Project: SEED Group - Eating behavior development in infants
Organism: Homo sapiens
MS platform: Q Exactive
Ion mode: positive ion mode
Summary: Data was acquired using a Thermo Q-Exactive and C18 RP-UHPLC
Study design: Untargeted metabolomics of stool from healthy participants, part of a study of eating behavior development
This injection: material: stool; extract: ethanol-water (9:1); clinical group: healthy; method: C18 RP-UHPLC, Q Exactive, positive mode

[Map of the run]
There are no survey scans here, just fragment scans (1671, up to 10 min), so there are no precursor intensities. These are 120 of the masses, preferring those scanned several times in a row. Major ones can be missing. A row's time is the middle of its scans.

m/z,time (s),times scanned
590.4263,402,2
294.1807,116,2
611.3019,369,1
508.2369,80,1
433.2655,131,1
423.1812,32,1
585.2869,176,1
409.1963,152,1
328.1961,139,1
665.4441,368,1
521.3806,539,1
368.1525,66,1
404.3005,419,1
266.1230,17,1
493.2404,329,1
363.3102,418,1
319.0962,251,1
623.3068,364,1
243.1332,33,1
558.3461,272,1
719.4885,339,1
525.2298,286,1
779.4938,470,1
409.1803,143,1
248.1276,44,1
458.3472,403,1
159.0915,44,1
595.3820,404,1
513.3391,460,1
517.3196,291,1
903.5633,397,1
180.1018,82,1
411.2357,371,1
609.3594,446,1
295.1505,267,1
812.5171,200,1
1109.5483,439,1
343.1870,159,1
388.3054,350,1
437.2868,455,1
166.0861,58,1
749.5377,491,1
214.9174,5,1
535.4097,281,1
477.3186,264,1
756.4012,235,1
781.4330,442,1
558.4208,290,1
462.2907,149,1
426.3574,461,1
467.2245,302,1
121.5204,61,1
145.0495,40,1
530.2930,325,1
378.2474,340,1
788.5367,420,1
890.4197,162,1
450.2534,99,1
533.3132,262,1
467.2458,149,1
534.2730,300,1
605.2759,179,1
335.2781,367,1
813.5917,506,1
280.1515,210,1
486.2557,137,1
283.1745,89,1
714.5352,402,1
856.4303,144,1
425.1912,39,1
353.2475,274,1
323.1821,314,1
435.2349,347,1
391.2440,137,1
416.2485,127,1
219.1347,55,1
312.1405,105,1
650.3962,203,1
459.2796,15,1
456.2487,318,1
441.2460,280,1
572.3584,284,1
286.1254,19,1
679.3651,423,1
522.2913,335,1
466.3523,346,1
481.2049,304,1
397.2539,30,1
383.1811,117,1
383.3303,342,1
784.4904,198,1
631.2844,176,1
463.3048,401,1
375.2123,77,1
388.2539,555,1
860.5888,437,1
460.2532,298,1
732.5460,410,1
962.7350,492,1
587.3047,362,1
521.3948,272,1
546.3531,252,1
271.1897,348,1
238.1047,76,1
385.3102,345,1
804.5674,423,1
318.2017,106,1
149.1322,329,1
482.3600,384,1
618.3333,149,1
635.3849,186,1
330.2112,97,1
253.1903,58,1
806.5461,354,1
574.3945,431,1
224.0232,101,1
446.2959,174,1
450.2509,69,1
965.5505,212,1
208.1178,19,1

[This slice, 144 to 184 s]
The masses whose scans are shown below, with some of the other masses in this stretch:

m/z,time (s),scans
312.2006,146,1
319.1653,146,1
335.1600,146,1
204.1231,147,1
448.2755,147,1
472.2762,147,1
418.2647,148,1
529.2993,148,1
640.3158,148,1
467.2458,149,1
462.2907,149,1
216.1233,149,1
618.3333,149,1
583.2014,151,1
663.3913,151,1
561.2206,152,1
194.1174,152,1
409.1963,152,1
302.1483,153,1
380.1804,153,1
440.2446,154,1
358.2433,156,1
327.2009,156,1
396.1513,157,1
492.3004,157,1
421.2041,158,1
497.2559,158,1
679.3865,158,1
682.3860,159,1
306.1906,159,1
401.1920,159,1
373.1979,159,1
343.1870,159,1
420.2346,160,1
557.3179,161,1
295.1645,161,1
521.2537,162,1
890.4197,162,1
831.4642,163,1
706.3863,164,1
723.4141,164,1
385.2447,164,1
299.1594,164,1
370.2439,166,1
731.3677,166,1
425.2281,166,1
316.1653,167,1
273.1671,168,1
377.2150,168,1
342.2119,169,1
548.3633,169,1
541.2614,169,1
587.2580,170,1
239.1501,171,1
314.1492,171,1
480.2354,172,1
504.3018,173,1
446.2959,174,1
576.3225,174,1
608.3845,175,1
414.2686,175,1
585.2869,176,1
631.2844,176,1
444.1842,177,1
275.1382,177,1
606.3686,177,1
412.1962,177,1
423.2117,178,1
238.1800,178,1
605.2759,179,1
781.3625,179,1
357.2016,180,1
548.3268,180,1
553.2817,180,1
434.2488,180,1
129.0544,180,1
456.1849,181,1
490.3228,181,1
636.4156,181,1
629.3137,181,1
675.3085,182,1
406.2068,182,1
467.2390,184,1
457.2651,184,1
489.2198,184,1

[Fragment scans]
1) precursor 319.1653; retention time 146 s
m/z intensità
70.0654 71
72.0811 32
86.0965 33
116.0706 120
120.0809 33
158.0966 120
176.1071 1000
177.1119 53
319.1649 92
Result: C17H23N2O4+; most likely C17H22N2O4 as [M+H]+. No structure assigned. Class: Carboxylic acids and derivatives.
Peaks: 319.1649 = C17H23N2O4+ precursor; 176.1071 = C11H14NO+ loss of C6H9NO3; 158.0966 = C11H12N+ loss of C6H11NO4; 116.0706 = C5H10NO2+; 70.0654 = C4H8N+

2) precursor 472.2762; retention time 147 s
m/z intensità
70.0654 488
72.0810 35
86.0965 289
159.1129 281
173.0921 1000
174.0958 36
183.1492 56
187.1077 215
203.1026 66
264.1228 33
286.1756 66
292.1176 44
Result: C21H38N5O7+; most likely C21H37N5O7 as [M+H]+. No structure assigned.
Peaks: 286.1756 = C13H24N3O4+ loss of C8H14N2O3; 203.1026 = C8H15N2O4+; 187.1077 = C8H15N2O3+; 183.1492 = C10H19N2O+; 173.0921 = C7H13N2O3+; 159.1129 = C7H15N2O2+; 86.0965 = C5H12N+; 70.0654 = C4H8N+

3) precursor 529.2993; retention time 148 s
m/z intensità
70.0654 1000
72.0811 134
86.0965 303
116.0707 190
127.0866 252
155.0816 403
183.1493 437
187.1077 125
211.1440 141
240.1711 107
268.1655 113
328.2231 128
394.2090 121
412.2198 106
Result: Tentative formulas, best first: C26H42N4NaO6+ 0.09. By mass alone: 155.0816 C7H11N2O2+, 127.0866 C6H11N2O+, 116.0707 C5H10NO2+, 86.0965 C5H12N+, 72.0811 C4H10N+, 70.0654 C4H8N+.

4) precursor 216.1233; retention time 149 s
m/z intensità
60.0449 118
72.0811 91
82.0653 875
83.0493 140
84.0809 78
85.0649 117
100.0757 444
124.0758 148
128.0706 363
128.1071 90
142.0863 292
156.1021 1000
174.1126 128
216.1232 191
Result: C10H18NO4+; most likely C10H17NO4 as [M+H]+. No structure assigned. Class: Carboxylic acids and derivatives.
Peaks: 216.1232 = C10H18NO4+ precursor; 174.1126 = C8H16NO3+ loss of C2H2O; 156.1021 = C8H14NO2+ loss of C2H4O2; 142.0863 = C7H12NO2+ loss of C3H6O2; 128.1071 = C7H14NO+ loss of C3H4O3; 128.0706 = C6H10NO2+ loss of C4H8O2; 124.0758 = C7H10NO+ loss of C3H8O3; 100.0757 = C5H10NO+ loss of C5H8O3; 85.0649 = C5H9O+ loss of C5H9NO3; 84.0809 = C5H10N+ loss of C5H8O4; 83.0493 = C5H7O+ loss of C5H11NO3; 82.0653 = C5H8N+ loss of C5H10O4; 72.0811 = C4H10N+ loss of C6H8O4; 60.0449 = C2H6NO+ loss of C8H12O3

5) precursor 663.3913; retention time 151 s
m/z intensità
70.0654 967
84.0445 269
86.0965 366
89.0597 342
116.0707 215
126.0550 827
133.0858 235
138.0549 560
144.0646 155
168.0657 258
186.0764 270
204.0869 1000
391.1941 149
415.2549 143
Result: By mass alone: 168.0657 C8H10NO3+, 138.0549 C7H8NO2+, 126.0550 C6H8NO2+, 116.0707 C5H10NO2+, 89.0597 C4H9O2+, 86.0965 C5H12N+, 84.0445 C4H6NO+, 70.0654 C4H8N+.

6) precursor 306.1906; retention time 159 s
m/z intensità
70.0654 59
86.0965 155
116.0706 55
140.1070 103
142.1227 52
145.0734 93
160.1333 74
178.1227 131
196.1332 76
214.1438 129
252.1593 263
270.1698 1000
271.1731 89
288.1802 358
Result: C14H28NO6+; most likely C14H27NO6 as [M+H]+. No structure assigned.
Peaks: 288.1802 = C14H26NO5+ loss of H2O; 270.1698 = C14H24NO4+ loss of 2 H2O; 252.1593 = C14H22NO3+ loss of 3 H2O; 214.1438 = C11H20NO3+ loss of C3H8O3; 196.1332 = C11H18NO2+; 178.1227 = C11H16NO+; 160.1333 = C8H18NO2+ loss of C6H10O4; 142.1227 = C8H16NO+ loss of C6H12O5; 140.1070 = C8H14NO+ loss of C6H14O5; 116.0706 = C5H10NO2+ loss of C9H18O4; 86.0965 = C5H12N+; 70.0654 = C4H8N+

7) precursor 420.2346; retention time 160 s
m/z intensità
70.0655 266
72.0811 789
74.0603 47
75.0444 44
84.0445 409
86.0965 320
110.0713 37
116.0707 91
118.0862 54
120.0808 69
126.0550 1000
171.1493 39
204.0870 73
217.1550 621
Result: Best ion formula, uncertain: C18H34N3O8+.
Peaks: 217.1550 = C10H21N2O3+; 204.0870 = C8H14NO5+; 126.0550 = C6H8NO2+; 120.0808 = C8H10N+; 118.0862 = C5H12NO2+; 116.0707 = C5H10NO2+; 86.0965 = C5H12N+; 84.0445 = C4H6NO+; 75.0444 = C3H7O2+; 74.0603 = C3H8NO+; 72.0811 = C4H10N+; 70.0655 = C4H8N+

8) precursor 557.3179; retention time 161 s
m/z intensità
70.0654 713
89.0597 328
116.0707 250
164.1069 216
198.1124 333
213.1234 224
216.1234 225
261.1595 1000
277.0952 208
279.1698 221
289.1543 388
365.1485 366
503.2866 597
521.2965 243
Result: Tentative formulas, best first: C26H45N4O9+ 0.14. Mass differences fit 2 H2O to 521.2965, 3 H2O to 503.2866. By mass alone: 164.1069 C10H14NO+, 116.0707 C5H10NO2+, 89.0597 C4H9O2+, 70.0654 C4H8N+.

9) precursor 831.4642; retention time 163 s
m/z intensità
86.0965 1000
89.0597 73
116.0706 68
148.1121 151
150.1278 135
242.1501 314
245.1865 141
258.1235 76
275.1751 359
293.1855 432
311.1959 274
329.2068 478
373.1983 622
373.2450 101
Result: By mass alone: 150.1278 C10H16N+, 148.1121 C10H14N+, 116.0706 C5H10NO2+, 89.0597 C4H9O2+, 86.0965 C5H12N+.

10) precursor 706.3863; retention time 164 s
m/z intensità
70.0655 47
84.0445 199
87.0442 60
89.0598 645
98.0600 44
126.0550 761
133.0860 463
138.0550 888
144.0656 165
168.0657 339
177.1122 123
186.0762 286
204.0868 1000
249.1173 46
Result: By mass alone: 168.0657 C8H10NO3+, 144.0656 C6H10NO3+, 138.0550 C7H8NO2+, 126.0550 C6H8NO2+, 89.0598 C4H9O2+, 87.0442 C4H7O2+, 84.0445 C4H6NO+.

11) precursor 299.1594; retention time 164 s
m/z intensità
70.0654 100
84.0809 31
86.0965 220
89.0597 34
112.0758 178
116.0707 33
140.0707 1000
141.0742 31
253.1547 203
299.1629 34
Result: C14H23N2O5+; most likely C14H22N2O5 as [M+H]+. No structure assigned. Class: Carboxylic acids and derivatives.
Structure candidates for C14H22N2O5 [M+H]+, most likely first: CCC(C)C(NC(=O)C1CO1)C(=O)N1CCCC1C(=O)O 0.12; CCC(C)C(NC(=O)C(C)=O)C(=O)N1CCCC1C(=O)O (in silico) 0.08; not listed 0.80
Peaks: 299.1629 = C14H23N2O5+ precursor; 253.1547 = C13H21N2O3+ loss of CH2O2; 140.0707 = C7H10NO2+ loss of C7H13NO3; 112.0758 = C6H10NO+ loss of C8H13NO4; 86.0965 = C5H12N+; 70.0654 = C4H8N+

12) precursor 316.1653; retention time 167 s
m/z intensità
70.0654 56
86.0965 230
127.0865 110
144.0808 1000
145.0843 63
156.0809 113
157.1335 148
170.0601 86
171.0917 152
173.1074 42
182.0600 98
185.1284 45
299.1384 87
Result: C17H22N3O3+; most likely C17H21N3O3 as [M+H]+. No structure assigned. Class: Carboxylic acids and derivatives.
Structure candidates for C17H21N3O3 [M+H]+, most likely first: CC(C)C(NC(=O)C1Cc2c([nH]c3ccccc23)CN1)C(=O)O (in silico) 0.20; CC(C)C(NC(=O)N1CCc2c([nH]c3ccccc23)C1)C(=O)O 0.04; not listed 0.76
Peaks: 299.1384 = C17H19N2O3+ loss of NH3; 185.1284 = C9H17N2O2+ loss of C8H5NO; 182.0600 = C12H8NO+ loss of C5H14N2O2; 173.1074 = C11H13N2+ loss of C6H9NO3; 171.0917 = C11H11N2+ loss of C6H11NO3; 170.0601 = C11H8NO+ loss of C6H14N2O2; 157.1335 = C8H17N2O+ loss of C9H5NO2; 156.0809 = C11H10N+ loss of C6H12N2O3; 144.0808 = C10H10N+ loss of C7H12N2O3; 127.0865 = C6H11N2O+ loss of C11H11NO2; 86.0965 = C5H12N+; 70.0654 = C4H8N+

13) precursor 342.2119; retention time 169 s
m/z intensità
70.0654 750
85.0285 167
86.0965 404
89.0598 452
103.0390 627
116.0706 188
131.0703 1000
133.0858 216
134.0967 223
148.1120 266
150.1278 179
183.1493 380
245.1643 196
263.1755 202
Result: Ion formula C14H32NO8+; adduct and structure open.
Peaks: 150.1278 = C10H16N+; 131.0703 = C6H11O3+; 103.0390 = C4H7O3+; 89.0598 = C4H9O2+; 85.0285 = C4H5O2+

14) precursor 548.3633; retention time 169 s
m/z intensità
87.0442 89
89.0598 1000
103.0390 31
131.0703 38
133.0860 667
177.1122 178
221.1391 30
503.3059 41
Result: C24H54NO12+; most likely C24H50O12 as [M+NH4]+. No structure assigned. Class: Organooxygen compounds.
Structure candidates for C24H50O12 [M+NH4]+, most likely first: CCOCCOCCOCCOCCOCCOCCOCCOCCOCCOCCOCCO (in silico) 0.13; not listed 0.87
Peaks: 503.3059 = C22H47O12+ loss of C2H7N; 177.1122 = C8H17O4+; 89.0598 = C4H9O2+; 87.0442 = C4H7O2+

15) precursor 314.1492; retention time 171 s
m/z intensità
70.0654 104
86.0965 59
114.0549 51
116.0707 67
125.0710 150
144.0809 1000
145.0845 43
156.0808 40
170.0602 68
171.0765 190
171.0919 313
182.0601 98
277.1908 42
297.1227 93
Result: C17H20N3O3+; most likely C17H19N3O3 as [M+H]+. No structure assigned. Class: Carboxylic acids and derivatives.
Structure candidates for C17H19N3O3 [M+H]+, most likely first: O=C(O)C1CCCN1C(=O)C1Cc2c([nH]c3ccccc23)CN1 (in silico) 0.19; not listed 0.81
Peaks: 297.1227 = C17H17N2O3+ loss of NH3; 182.0601 = C12H8NO+ loss of C5H12N2O2; 171.0919 = C11H11N2+ loss of C6H9NO3; 171.0765 = C7H11N2O3+ loss of C10H9N; 170.0602 = C11H8NO+ loss of C6H12N2O2; 144.0809 = C10H10N+ loss of C7H10N2O3; 125.0710 = C6H9N2O+ loss of C11H11NO2; 116.0707 = C5H10NO2+ loss of C12H10N2O; 114.0549 = C5H8NO2+; 86.0965 = C5H12N+; 70.0654 = C4H8N+

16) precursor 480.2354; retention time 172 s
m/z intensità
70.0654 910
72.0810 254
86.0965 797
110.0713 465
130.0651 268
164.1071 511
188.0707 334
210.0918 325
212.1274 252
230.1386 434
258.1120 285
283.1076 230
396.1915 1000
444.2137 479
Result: Mass differences fit 2 H2O to 444.2137. By mass alone: 164.1071 C10H14NO+, 130.0651 C9H8N+, 110.0713 C5H8N3+, 86.0965 C5H12N+, 72.0810 C4H10N+, 70.0654 C4H8N+.

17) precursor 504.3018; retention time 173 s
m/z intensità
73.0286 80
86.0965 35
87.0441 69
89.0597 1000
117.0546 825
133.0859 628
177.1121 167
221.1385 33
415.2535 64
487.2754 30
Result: Level 3: related to the [M+NH4]+ ion of undecaethylene glycol, OCCOCCOCCOCCOCCOCCOCCOCCOCCOCCOCCO, with -CH4 (-16.0313 Da). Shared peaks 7, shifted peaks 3. Ion C21H46NO12+, neutral C21H42O12. The formula is firmer than the structure.
Peaks: 487.2754 = C21H43O12+ loss of NH3; 221.1385 = C10H21O5+; 177.1121 = C8H17O4+; 117.0546 = C5H9O3+; 89.0597 = C4H9O2+; 87.0441 = C4H7O2+; 73.0286 = C3H5O2+

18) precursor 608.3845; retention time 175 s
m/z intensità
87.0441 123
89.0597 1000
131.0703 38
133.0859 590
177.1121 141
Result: Tentative: HO-PEG13-OH (C26H54O14, [M+NH4]+), O(CCOCCOCCOCCOCCOCCO)CCOCCOCCOCCOCCOCCOCCO, or a close isomer.
Peaks: 177.1121 = C8H17O4+; 89.0597 = C4H9O2+; 87.0441 = C4H7O2+

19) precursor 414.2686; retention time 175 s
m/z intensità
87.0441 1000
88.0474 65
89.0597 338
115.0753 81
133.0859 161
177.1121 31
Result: C18H40NO9+; most likely C18H36O9 as [M+NH4]+. No structure assigned. Class: Organooxygen compounds.
Structure candidates for C18H36O9 [M+NH4]+, most likely first: C=COCCOCCOCCOCCOCCOCCOCCOCCO 0.46; CCCC(=O)OCCOCCOCCOCCOCCOCCOCCO 0.05; 1,4,7,10,13,16,19,22,25-nonaoxacycloheptacosane, C1COCCOCCOCCOCCOCCOCCOCCOCCO1 0.03; not listed 0.46
Peaks: 115.0753 = C6H11O2+; 89.0597 = C4H9O2+; 87.0441 = C4H7O2+

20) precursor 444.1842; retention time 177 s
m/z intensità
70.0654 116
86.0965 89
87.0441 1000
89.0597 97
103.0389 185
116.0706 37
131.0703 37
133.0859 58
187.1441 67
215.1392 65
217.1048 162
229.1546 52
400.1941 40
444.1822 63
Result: By mass alone: 103.0389 C4H7O3+, 89.0597 C4H9O2+, 87.0441 C4H7O2+, 86.0965 C5H12N+, 70.0654 C4H8N+.

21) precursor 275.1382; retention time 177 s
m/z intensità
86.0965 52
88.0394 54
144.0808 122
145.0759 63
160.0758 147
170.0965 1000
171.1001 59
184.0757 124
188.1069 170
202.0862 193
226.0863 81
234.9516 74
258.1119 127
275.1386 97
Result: C15H19N2O3+; most likely C15H18N2O3 as [M+H]+. No structure assigned.
Structure candidates for C15H18N2O3 [M+H]+, most likely first: COC(=O)C1Cc2c([nH]c3ccccc23)C(C(C)O)N1 (in silico) 0.12; not listed 0.88
Peaks: 275.1386 = C15H19N2O3+ precursor; 258.1119 = C15H16NO3+ loss of NH3; 226.0863 = C14H12NO2+; 202.0862 = C12H12NO2+ loss of C3H7NO; 188.1069 = C12H14NO+ loss of C3H5NO2; 184.0757 = C12H10NO+ loss of C3H9NO2; 170.0965 = C12H12N+ loss of C3H7NO3; 160.0758 = C10H10NO+ loss of C5H9NO2; 145.0759 = C9H9N2+ loss of C6H10O3; 144.0808 = C10H10N+ loss of C5H9NO3; 88.0394 = C3H6NO2+ loss of C12H13NO; 86.0965 = C5H12N+ loss of C10H7NO3

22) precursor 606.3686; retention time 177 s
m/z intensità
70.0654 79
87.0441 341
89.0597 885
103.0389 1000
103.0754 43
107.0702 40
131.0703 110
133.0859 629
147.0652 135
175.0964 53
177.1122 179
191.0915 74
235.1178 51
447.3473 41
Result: C26H56NO14+; most likely C26H52O14 as [M+NH4]+. No structure assigned.
Structure candidates for C26H52O14 [M+NH4]+, most likely first: CCOC(=O)COCCOCCOCCOCCOCCOCCOCCOCCOCCOCCOCCO (in silico) 0.11; COC(=O)CCOCCOCCOCCOCCOCCOCCOCCOCCOCCOCCOCCO 0.06; not listed 0.83
Peaks: 235.1178 = C10H19O6+; 191.0915 = C8H15O5+; 177.1122 = C8H17O4+; 175.0964 = C8H15O4+; 147.0652 = C6H11O4+; 131.0703 = C6H11O3+; 107.0702 = C4H11O3+; 103.0754 = C5H11O2+; 103.0389 = C4H7O3+; 89.0597 = C4H9O2+; 87.0441 = C4H7O2+

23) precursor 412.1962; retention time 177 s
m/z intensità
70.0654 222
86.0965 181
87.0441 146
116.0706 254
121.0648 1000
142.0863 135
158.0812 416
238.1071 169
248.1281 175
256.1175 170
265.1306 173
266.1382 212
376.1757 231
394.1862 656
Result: Ion formula C20H30NO8+; adduct and structure open.
Peaks: 394.1862 = C20H28NO7+ loss of H2O; 376.1757 = C20H26NO6+ loss of 2 H2O; 266.1382 = C14H20NO4+ loss of C6H10O4; 265.1306 = C14H19NO4+•; 256.1175 = C12H18NO5+ loss of C8H12O3; 248.1281 = C14H18NO3+ loss of C6H12O5; 238.1071 = C12H16NO4+ loss of C8H14O4; 158.0812 = C7H12NO3+; 142.0863 = C7H12NO2+; 121.0648 = C8H9O+; 116.0706 = C5H10NO2+; 87.0441 = C4H7O2+; 86.0965 = C5H12N+; 70.0654 = C4H8N+

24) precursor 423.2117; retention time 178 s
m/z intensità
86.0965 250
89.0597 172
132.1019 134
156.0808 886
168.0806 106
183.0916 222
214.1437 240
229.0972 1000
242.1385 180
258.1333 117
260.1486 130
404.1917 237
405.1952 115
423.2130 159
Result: By mass alone: 156.0808 C11H10N+, 132.1019 C6H14NO2+, 89.0597 C4H9O2+, 86.0965 C5H12N+.

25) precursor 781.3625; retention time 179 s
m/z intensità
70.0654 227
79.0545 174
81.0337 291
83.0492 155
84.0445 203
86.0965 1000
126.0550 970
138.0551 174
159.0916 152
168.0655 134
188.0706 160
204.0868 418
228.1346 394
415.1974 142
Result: By mass alone: 168.0655 C8H10NO3+, 159.0916 C10H11N2+, 138.0551 C7H8NO2+, 126.0550 C6H8NO2+, 86.0965 C5H12N+, 84.0445 C4H6NO+, 83.0492 C5H7O+, 81.0337 C5H5O+, 79.0545 C6H7+, 70.0654 C4H8N+.

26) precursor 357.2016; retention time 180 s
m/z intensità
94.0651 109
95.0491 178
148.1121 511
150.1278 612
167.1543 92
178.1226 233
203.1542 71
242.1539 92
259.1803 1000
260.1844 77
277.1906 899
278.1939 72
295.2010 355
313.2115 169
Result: Best ion formula, uncertain: C17H29N2O6+.
Peaks: 313.2115 = C16H29N2O4+ loss of CO2; 295.2010 = C16H27N2O3+ loss of CH2O3; 277.1906 = C16H25N2O2+ loss of CH4O4; 259.1803 = C16H23N2O+; 242.1539 = C16H20NO+; 203.1542 = C13H19N2+ loss of C4H10O6; 178.1226 = C11H16NO+ loss of C6H13NO5; 167.1543 = C10H19N2+ loss of C7H10O6; 150.1278 = C10H16N+; 148.1121 = C10H14N+; 95.0491 = C6H7O+; 94.0651 = C6H8N+

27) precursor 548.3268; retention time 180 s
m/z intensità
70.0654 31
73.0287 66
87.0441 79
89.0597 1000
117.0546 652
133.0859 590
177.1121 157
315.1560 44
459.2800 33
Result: Likely COC(=O)COCCOCCOCCOCCOCCOCCOCCOCCOCCOCCO (C23H46O13, [M+NH4]+). Class: Carboxylic acids and derivatives.
Structure candidates for C23H46O13 [M+NH4]+, most likely first: COC(=O)COCCOCCOCCOCCOCCOCCOCCOCCOCCOCCO 0.72; O=C(O)CCOCCOCCOCCOCCOCCOCCOCCOCCOCCOCCO 0.04; not listed 0.24
Peaks: 177.1121 = C8H17O4+ (*CCOCCOCCOCCO); 117.0546 = C5H9O3+; 89.0597 = C4H9O2+ (*CCOCCO); 87.0441 = C4H7O2+; 73.0287 = C3H5O2+

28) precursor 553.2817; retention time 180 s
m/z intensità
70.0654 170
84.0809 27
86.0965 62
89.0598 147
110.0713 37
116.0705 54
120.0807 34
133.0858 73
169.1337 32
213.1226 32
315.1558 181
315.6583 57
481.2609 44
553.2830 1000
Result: Elutes with scan 27, and together they fit one molecule, C23H46O13, as [M+NH4]+ there and [M+Na]+ here. Without that clue: By mass alone: 169.1337 C9H17N2O+, 120.0807 C8H10N+, 116.0705 C5H10NO2+, 110.0713 C5H8N3+, 89.0598 C4H9O2+, 86.0965 C5H12N+, 84.0809 C5H10N+, 70.0654 C4H8N+.

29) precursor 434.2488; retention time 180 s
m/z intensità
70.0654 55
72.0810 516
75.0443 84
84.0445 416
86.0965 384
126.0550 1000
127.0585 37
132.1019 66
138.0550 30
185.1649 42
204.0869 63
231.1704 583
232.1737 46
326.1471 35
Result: C19H36N3O8+; most likely C19H35N3O8 as [M+H]+. No structure assigned.
Peaks: 231.1704 = C11H23N2O3+; 204.0869 = C8H14NO5+; 185.1649 = C10H21N2O+; 132.1019 = C6H14NO2+; 126.0550 = C6H8NO2+; 86.0965 = C5H12N+; 84.0445 = C4H6NO+; 75.0443 = C3H7O2+; 72.0810 = C4H10N+; 70.0654 = C4H8N+

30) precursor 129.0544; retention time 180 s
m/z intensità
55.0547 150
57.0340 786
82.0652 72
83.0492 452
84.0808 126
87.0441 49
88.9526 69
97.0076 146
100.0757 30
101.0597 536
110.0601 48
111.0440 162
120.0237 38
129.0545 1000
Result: Mass differences fit H2O to 111.0440, CO to 101.0597, CH2O2 to 83.0492, C2H2O3 to 55.0547. By mass alone: 111.0440 C6H7O2+, 101.0597 C5H9O2+, 87.0441 C4H7O2+, 83.0492 C5H7O+, 57.0340 C3H5O+, 55.0547 C4H7+.

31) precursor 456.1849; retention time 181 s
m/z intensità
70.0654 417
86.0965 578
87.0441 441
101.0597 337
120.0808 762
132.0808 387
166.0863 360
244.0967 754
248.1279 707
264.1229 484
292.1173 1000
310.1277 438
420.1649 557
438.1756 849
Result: Best ion formula, uncertain: C21H30NO10+.
Peaks: 438.1756 = C21H28NO9+ loss of H2O; 420.1649 = C21H26NO8+ loss of 2 H2O; 310.1277 = C15H20NO6+ loss of C6H10O4; 292.1173 = C15H18NO5+ loss of C6H12O5; 264.1229 = C14H18NO4+ loss of C7H12O6; 248.1279 = C14H18NO3+; 244.0967 = C14H14NO3+; 166.0863 = C9H12NO2+; 132.0808 = C9H10N+; 120.0808 = C8H10N+; 101.0597 = C5H9O2+; 87.0441 = C4H7O2+; 86.0965 = C5H12N+; 70.0654 = C4H8N+

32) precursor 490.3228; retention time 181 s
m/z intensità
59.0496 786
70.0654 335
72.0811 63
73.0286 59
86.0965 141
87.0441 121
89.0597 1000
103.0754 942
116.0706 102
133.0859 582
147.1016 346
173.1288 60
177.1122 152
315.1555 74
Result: Ion formula C21H48NO11+; adduct and structure open. Class: Organooxygen compounds.
Peaks: 177.1122 = C8H17O4+; 147.1016 = C7H15O3+; 103.0754 = C5H11O2+; 89.0597 = C4H9O2+; 87.0441 = C4H7O2+; 73.0286 = C3H5O2+; 59.0496 = C3H7O+

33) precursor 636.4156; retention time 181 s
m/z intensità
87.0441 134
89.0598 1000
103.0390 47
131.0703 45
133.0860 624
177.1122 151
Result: C28H62NO14+; most likely C28H58O14 as [M+NH4]+. No structure assigned. Class: Organooxygen compounds.
Structure candidates for C28H58O14 [M+NH4]+, most likely first: CCOCCOCCOCCOCCOCCOCCOCCOCCOCCOCCOCCOCCOCCO 0.19; OCCOCCOCCOCCOCCOCCOCCCCOCCOCCOCCOCCOCCOCCO (in silico) 0.13; not listed 0.68
Peaks: 177.1122 = C8H17O4+; 131.0703 = C6H11O3+; 103.0390 = C4H7O3+; 89.0598 = C4H9O2+; 87.0441 = C4H7O2+

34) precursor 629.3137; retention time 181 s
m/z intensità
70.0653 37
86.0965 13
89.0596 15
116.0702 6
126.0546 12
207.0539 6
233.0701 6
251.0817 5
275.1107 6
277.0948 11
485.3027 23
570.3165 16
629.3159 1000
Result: By mass alone: 116.0702 C5H10NO2+, 89.0596 C4H9O2+, 86.0965 C5H12N+, 70.0653 C4H8N+.

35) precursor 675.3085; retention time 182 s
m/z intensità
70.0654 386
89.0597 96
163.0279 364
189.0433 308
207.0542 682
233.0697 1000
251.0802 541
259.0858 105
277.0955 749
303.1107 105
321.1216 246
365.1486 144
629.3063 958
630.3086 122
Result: By mass alone: 89.0597 C4H9O2+, 70.0654 C4H8N+.

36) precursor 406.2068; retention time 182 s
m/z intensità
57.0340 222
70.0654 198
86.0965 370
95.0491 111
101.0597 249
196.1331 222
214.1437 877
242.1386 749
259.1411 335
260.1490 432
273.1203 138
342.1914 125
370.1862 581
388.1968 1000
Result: C18H32NO9+; most likely C18H31NO9 as [M+H]+. No structure assigned.
Peaks: 388.1968 = C18H30NO8+ loss of H2O; 370.1862 = C18H28NO7+ loss of 2 H2O; 342.1914 = C17H28NO6+ loss of CH2O2 + H2O; 273.1203 = C12H19NO6+•; 260.1490 = C12H22NO5+ loss of C6H10O4; 242.1386 = C12H20NO4+ loss of C6H12O5; 214.1437 = C11H20NO3+ loss of C7H12O6; 196.1331 = C11H18NO2+; 101.0597 = C5H9O2+; 95.0491 = C6H7O+; 86.0965 = C5H12N+; 70.0654 = C4H8N+; 57.0340 = C3H5O+

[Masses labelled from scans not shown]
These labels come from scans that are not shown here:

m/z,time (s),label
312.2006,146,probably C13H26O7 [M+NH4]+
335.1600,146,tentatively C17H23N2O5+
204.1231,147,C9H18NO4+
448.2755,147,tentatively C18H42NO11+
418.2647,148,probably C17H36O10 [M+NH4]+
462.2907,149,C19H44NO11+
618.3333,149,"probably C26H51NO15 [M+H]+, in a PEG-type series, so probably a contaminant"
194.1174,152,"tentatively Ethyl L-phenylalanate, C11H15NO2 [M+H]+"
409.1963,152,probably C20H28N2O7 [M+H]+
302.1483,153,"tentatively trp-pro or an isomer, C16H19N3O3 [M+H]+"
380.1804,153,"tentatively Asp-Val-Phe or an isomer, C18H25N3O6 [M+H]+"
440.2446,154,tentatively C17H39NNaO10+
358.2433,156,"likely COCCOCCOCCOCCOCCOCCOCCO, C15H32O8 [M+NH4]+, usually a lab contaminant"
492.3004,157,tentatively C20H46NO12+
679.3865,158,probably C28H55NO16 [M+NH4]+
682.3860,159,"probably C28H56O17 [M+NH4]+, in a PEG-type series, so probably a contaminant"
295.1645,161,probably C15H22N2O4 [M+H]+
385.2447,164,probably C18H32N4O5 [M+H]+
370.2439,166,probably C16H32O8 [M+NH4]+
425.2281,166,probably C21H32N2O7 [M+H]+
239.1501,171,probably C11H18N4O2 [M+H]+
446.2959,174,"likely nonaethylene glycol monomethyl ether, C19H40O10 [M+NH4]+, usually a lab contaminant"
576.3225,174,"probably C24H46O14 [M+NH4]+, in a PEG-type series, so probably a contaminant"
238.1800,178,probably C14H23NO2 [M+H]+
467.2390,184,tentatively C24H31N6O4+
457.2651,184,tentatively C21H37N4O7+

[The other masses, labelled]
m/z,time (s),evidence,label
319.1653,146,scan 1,probably C17H22N2O4 [M+H]+
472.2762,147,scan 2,probably C21H37N5O7 [M+H]+
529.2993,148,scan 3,unknown
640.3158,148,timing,"probably [M+Na]+ of the molecule that gives 618.3333 (C26H51NO15), in a PEG-type series, so probably a contaminant"
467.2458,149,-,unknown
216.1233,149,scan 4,probably C10H17NO4 [M+H]+
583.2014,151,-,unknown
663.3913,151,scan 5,unknown
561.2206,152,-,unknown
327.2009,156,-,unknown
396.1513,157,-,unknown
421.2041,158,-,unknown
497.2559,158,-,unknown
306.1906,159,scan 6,probably C14H27NO6 [M+H]+
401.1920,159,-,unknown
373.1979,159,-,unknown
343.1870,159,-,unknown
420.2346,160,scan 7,tentatively C18H34N3O8+
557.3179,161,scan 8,unknown
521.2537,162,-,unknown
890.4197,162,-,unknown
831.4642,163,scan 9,unknown
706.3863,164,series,"likely a PEG-type polymer or detergent, one of a series 44.026 Da apart in neutral mass"
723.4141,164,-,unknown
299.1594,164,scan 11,probably C14H22N2O5 [M+H]+
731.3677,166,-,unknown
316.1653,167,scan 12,probably C17H21N3O3 [M+H]+
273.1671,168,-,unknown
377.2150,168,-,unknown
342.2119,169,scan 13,C14H32NO8+
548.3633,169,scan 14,"probably C24H50O12 [M+NH4]+, in a PEG-type series, so probably a contaminant"
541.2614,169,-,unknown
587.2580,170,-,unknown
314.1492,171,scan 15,probably C17H19N3O3 [M+H]+
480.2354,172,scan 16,unknown
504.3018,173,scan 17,probably C21H42O12 [M+NH4]+
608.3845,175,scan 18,"tentatively HO-PEG13-OH or an isomer, C26H54O14 [M+NH4]+, usually a lab contaminant"
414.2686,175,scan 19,probably C18H36O9 [M+NH4]+
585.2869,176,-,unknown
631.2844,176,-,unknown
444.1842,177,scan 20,unknown
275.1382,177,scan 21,probably C15H18N2O3 [M+H]+
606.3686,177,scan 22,probably C26H52O14 [M+NH4]+
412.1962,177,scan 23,C20H30NO8+
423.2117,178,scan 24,unknown
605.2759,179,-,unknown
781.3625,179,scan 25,unknown
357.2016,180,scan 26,tentatively C17H29N2O6+
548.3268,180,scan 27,"likely COC(=O)COCCOCCOCCOCCOCCOCCOCCOCCOCCOCCO, C23H46O13 [M+NH4]+, usually a lab contaminant"
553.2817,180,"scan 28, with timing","probably [M+Na]+ of the molecule that gives 548.3268 (likely COC(=O)COCCOCCOCCOCCOCCOCCOCCOCCOCCOCCO), usually a lab contaminant"
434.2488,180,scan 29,probably C19H35N3O8 [M+H]+
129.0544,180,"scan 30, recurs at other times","unknown (perhaps background, or a peak's tail)"
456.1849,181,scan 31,tentatively C21H30NO10+
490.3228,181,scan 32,"C21H48NO11+, in a PEG-type series, so probably a contaminant"
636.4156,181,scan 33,"probably C28H58O14 [M+NH4]+, in a PEG-type series, so probably a contaminant"
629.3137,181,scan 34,unknown
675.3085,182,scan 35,unknown
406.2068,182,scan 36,probably C18H31NO9 [M+H]+
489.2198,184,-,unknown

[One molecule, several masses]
- At 149 s, 2 masses probably come from one molecule, C26H51NO15, in a PEG-type series, so probably a contaminant: 618.3333 [M+H]+ and 640.3158 [M+Na]+.
- At 180 s, 2 masses probably come from one molecule, likely COC(=O)COCCOCCOCCOCCOCCOCCOCCOCCOCCOCCO (C23H46O13), usually a lab contaminant: 548.3268 [M+NH4]+ and 553.2817 [M+Na]+.